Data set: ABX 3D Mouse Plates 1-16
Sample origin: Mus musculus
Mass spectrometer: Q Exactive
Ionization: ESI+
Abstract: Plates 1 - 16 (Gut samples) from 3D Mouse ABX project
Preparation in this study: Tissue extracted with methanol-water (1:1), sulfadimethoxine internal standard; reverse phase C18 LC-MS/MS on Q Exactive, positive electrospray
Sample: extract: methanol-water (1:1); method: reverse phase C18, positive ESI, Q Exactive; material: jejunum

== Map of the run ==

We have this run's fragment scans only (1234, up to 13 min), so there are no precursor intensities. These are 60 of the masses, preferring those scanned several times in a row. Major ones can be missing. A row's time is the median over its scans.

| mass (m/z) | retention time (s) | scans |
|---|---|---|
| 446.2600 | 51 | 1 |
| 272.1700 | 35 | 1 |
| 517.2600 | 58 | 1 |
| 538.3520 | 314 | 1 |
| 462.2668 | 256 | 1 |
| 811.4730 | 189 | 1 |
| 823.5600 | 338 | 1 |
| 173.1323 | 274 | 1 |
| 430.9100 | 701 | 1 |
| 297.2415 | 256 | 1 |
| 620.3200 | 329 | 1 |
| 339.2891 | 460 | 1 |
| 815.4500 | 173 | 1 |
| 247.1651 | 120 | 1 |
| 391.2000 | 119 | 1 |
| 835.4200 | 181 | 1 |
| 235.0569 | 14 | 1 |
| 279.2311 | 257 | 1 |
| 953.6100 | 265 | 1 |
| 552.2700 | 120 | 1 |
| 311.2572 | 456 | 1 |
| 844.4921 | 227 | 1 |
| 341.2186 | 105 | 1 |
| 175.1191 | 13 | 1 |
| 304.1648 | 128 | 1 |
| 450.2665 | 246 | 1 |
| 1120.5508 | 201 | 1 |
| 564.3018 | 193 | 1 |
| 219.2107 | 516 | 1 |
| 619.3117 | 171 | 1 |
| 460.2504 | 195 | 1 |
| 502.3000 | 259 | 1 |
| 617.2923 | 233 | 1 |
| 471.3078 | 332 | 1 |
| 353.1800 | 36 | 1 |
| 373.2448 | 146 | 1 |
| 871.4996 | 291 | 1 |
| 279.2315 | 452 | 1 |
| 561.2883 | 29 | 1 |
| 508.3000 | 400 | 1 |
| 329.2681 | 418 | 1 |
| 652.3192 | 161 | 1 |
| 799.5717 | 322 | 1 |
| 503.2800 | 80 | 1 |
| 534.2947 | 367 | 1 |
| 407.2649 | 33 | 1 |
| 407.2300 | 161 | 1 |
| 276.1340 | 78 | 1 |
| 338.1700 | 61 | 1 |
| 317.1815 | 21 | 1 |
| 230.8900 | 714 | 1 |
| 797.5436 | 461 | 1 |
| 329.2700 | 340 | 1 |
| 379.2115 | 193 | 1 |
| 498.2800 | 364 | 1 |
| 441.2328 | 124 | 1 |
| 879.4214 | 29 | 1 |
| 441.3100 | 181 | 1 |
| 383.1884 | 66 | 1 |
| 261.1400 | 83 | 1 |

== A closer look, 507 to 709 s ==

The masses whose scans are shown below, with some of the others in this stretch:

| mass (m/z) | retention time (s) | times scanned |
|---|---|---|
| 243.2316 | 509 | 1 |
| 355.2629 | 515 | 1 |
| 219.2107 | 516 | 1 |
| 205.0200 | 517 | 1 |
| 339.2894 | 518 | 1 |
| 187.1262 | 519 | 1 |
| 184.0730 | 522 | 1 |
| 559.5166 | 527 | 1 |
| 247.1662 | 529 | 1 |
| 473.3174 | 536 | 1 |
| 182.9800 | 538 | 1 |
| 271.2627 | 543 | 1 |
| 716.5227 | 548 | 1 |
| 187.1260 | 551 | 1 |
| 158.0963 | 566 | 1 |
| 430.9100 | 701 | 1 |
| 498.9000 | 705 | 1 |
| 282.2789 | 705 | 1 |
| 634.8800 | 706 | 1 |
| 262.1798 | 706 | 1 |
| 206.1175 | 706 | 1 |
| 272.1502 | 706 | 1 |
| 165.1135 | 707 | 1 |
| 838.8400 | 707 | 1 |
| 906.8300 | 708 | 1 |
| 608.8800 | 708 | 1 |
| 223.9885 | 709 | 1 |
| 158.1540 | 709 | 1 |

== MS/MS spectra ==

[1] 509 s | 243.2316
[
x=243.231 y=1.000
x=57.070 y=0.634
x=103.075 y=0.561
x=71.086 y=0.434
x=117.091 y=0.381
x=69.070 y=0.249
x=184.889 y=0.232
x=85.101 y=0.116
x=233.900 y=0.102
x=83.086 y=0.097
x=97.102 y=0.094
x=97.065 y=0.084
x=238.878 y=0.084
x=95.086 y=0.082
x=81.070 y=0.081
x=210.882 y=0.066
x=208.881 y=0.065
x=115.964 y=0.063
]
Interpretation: Ion C15H31O2+, likely [M+H]+ of C15H30O2; structure open. Class: Fatty Acyls.
Peaks:
  57.070 C4H9+
  69.070 C5H9+
  71.086 C5H11+
  81.070 C6H9+
  83.086 C6H11+
  85.101 C6H13+
  95.086 C7H11+
  97.065 C6H9O+
  97.102 C7H13+
  103.075 C5H11O2+
  117.091 C6H13O2+
  243.231 C15H31O2+ (precursor)
Chance of each structure for C15H30O2 [M+H]+:
  Methyl tetradecanoate, CCCCCCCCCCCCCC(=O)OC, p=10%
  not listed, p=90%

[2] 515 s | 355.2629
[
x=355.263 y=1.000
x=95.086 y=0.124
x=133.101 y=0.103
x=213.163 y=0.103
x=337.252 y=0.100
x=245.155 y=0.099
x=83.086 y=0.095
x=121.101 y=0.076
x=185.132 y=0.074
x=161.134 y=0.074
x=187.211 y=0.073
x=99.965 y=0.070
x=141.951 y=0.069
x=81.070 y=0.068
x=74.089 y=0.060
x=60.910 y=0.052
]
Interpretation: Composition C24H35O2+; not identified further.
Peaks:
  81.070 C6H9+
  83.086 C6H11+
  95.086 C7H11+
  121.101 C9H13+
  133.101 C10H13+
  185.132 C14H17+
  213.163 C16H21+
  337.252 C24H33O+ (H2O lost)
  355.263 C24H35O2+ (precursor)

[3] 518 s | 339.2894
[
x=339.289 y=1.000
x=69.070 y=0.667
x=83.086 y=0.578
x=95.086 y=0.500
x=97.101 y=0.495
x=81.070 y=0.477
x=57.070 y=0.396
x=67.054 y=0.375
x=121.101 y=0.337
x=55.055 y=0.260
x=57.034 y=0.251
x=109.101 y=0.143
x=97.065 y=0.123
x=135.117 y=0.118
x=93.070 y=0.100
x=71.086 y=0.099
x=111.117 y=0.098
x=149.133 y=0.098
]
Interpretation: Ion C21H39O3+, likely [M+H-H2O]+ of C21H40O4; structure open. Class: Glycerolipids.
Peaks:
  55.055 C4H7+
  57.034 C3H5O+
  57.070 C4H9+
  67.054 C5H7+
  69.070 C5H9+
  71.086 C5H11+
  81.070 C6H9+
  83.086 C6H11+
  93.070 C7H9+
  95.086 C7H11+
  97.065 C6H9O+
  97.101 C7H13+
  109.101 C8H13+
  111.117 C8H15+
  121.101 C9H13+
  135.117 C10H15+
  149.133 C11H17+
  339.289 C21H39O3+ (precursor)

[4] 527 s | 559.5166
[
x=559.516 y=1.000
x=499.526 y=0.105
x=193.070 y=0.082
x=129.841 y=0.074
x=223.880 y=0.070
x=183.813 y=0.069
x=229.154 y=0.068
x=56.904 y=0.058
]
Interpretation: Reads as inorganic or metal-containing ion.

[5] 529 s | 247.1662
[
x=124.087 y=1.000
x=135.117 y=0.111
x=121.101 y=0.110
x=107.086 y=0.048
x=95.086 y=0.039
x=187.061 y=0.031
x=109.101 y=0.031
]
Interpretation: Composition C12H19N6+; not identified further.
Peaks:
  107.086 C8H11+
  124.087 C6H10N3+

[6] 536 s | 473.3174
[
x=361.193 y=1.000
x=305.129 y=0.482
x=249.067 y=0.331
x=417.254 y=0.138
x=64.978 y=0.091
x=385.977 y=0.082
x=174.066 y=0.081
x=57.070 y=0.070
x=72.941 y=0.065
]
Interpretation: Ion C29H46O3P+, likely [M+H]+ of C29H45O3P; structure open. Class: Benzene and substituted derivatives.
Peaks:
  57.070 C4H9+
  249.067 C13H14O3P+
  305.129 C17H22O3P+
  361.193 C21H30O3P+
  417.254 C25H38O3P+ (C4H8 lost)
Chance of each structure for C29H45O3P [M+H]+:
  CC(C)(C)c1ccc(OP(C)(=O)Oc2ccc(C(C)(C)C)cc2C(C)(C)C)c(C(C)(C)C)c1, p=25%
  bis(2,4-ditert-butylphenyl) methyl phosphite, COP(Oc1ccc(C(C)(C)C)cc1C(C)(C)C)Oc1ccc(C(C)(C)C)cc1C(C)(C)C, p=14%
  Cc1cc(C(C)(C)C)c(OP(O)Oc2ccc(C(C)(C)C)cc2C(C)(C)C)c(C(C)(C)C)c1, p=11%
  not listed, p=50%

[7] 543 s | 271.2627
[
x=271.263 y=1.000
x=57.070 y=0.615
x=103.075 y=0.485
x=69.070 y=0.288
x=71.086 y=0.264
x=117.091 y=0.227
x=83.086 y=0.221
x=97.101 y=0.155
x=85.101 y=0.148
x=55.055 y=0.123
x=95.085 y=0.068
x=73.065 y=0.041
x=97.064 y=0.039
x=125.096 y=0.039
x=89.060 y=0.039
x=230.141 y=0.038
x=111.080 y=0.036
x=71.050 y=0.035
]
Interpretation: Ion C17H35O2+, likely [M+H]+ of C17H34O2; structure open. Class: Fatty Acyls.
Peaks:
  55.055 C4H7+
  57.070 C4H9+
  69.070 C5H9+
  71.050 C4H7O+
  71.086 C5H11+
  73.065 C4H9O+
  83.086 C6H11+
  85.101 C6H13+
  95.085 C7H11+
  97.064 C6H9O+
  97.101 C7H13+
  103.075 C5H11O2+
  111.080 C7H11O+
  117.091 C6H13O2+
  125.096 C8H13O+
  271.263 C17H35O2+ (precursor)
Chance of each structure for C17H34O2 [M+H]+:
  Methyl hexadecanoate, CCCCCCCCCCCCCCCC(=O)OC, p=37%
  not listed, p=63%

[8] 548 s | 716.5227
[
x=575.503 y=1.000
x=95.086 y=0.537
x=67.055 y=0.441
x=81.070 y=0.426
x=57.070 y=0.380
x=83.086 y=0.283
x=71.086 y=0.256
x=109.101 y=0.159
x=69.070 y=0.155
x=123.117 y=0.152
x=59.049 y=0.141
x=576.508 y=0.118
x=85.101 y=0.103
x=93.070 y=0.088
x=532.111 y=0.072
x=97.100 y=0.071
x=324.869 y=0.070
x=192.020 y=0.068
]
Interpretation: Lipid: PE 34:2 (C39H74NO8P, [M+H]+).
Peaks:
  57.070 C4H9+
  59.049 C3H7O+
  67.055 C5H7+
  69.070 C5H9+
  71.086 C5H11+
  81.070 C6H9+
  83.086 C6H11+
  85.101 C6H13+
  93.070 C7H9+
  95.086 C7H11+
  97.100 C7H13+
  109.101 C8H13+
  123.117 C9H15+
  575.503 C37H67O4+

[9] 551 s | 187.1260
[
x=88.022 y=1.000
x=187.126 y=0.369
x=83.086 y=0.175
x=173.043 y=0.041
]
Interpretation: Ion C9H19N2S+, likely [M+H]+ of C9H18N2S; structure open.
Peaks:
  83.086 C6H11+
  88.022 C3H6NS+ (C6H13N lost)
  187.126 C9H19N2S+ (precursor)
Chance of each structure for C9H18N2S [M+H]+:
  3-cyclohexyl-1,1-dimethylthiourea, CN(C)C(=S)NC1CCCCC1, p=23%
  3-butyl-2,3,6,7-tetrahydro-1,4-thiazepin-5-amine, CCCCC1CSCCC(N)=N1, p=3%
  not listed, p=74%

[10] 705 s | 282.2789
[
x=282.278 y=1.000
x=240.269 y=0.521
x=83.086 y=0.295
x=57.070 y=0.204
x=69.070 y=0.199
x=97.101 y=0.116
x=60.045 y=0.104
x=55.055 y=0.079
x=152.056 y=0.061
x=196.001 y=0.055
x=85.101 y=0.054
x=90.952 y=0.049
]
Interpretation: Composition C18H36NO+; not identified further.
Peaks:
  55.055 C4H7+
  57.070 C4H9+
  60.045 C2H6NO+
  69.070 C5H9+
  83.086 C6H11+
  85.101 C6H13+
  97.101 C7H13+
  240.269 C16H34N+ (C2H2O lost)
  282.278 C18H36NO+ (precursor)

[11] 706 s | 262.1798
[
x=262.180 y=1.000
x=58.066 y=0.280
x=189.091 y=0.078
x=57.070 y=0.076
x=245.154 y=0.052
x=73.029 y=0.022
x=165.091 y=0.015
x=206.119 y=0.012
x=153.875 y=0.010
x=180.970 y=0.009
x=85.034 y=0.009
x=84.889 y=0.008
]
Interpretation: Composition C16H24NO2+; not identified further.
Peaks:
  57.070 C4H9+
  58.066 C3H8N+
  73.029 C3H5O2+
  165.091 C10H13O2+ (C6H11N lost)
  189.091 C12H13O2+ (C4H11N lost)
  245.154 C16H21O2+ (NH3 lost)
  262.180 C16H24NO2+ (precursor)

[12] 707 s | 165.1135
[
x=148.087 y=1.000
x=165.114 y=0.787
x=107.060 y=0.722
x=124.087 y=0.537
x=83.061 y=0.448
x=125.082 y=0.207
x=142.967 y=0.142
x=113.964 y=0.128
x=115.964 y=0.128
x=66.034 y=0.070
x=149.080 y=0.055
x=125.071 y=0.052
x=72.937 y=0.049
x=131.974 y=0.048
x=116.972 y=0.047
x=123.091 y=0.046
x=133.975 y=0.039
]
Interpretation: Composition C8H13N4+; not identified further.
Peaks:
  66.034 C4H4N+ (C4H9N3 lost)
  83.061 C4H7N2+ (C4H6N2 lost)
  107.060 C6H7N2+ (C2H6N2 lost)
  123.091 C7H11N2+ (CH2N2 lost)
  124.087 C6H10N3+ (C2H3N lost)
  125.082 C5H9N4+ (C3H4 lost)
  148.087 C8H10N3+ (NH3 lost)
  165.114 C8H13N4+ (precursor)

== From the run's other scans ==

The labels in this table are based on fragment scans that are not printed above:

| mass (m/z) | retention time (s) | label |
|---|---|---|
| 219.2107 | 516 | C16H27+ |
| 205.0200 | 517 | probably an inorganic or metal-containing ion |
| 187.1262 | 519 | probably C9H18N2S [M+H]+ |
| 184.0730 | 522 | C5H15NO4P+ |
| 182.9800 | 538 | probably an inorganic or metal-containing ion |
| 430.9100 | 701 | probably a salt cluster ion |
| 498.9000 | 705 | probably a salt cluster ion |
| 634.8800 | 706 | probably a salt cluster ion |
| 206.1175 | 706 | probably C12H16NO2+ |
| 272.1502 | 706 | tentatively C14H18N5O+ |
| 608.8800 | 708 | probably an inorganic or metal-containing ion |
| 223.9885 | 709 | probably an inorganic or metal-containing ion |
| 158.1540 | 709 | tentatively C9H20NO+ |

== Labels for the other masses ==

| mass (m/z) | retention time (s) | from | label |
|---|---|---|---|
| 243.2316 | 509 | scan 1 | probably C15H30O2 [M+H]+ |
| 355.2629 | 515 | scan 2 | C24H35O2+ |
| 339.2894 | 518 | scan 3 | probably C21H40O4 [M+H-H2O]+ |
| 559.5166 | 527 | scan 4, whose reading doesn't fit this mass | unknown |
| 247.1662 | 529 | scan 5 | C12H19N6+ |
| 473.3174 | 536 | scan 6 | probably C29H45O3P [M+H]+ |
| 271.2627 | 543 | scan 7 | probably C17H34O2 [M+H]+ |
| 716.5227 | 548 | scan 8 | PE 34:2, C39H74NO8P [M+H]+ |
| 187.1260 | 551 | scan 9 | probably C9H18N2S [M+H]+ |
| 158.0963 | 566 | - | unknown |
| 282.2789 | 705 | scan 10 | C18H36NO+ |
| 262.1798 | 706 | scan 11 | C16H24NO2+ |
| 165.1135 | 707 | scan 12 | C8H13N4+ |
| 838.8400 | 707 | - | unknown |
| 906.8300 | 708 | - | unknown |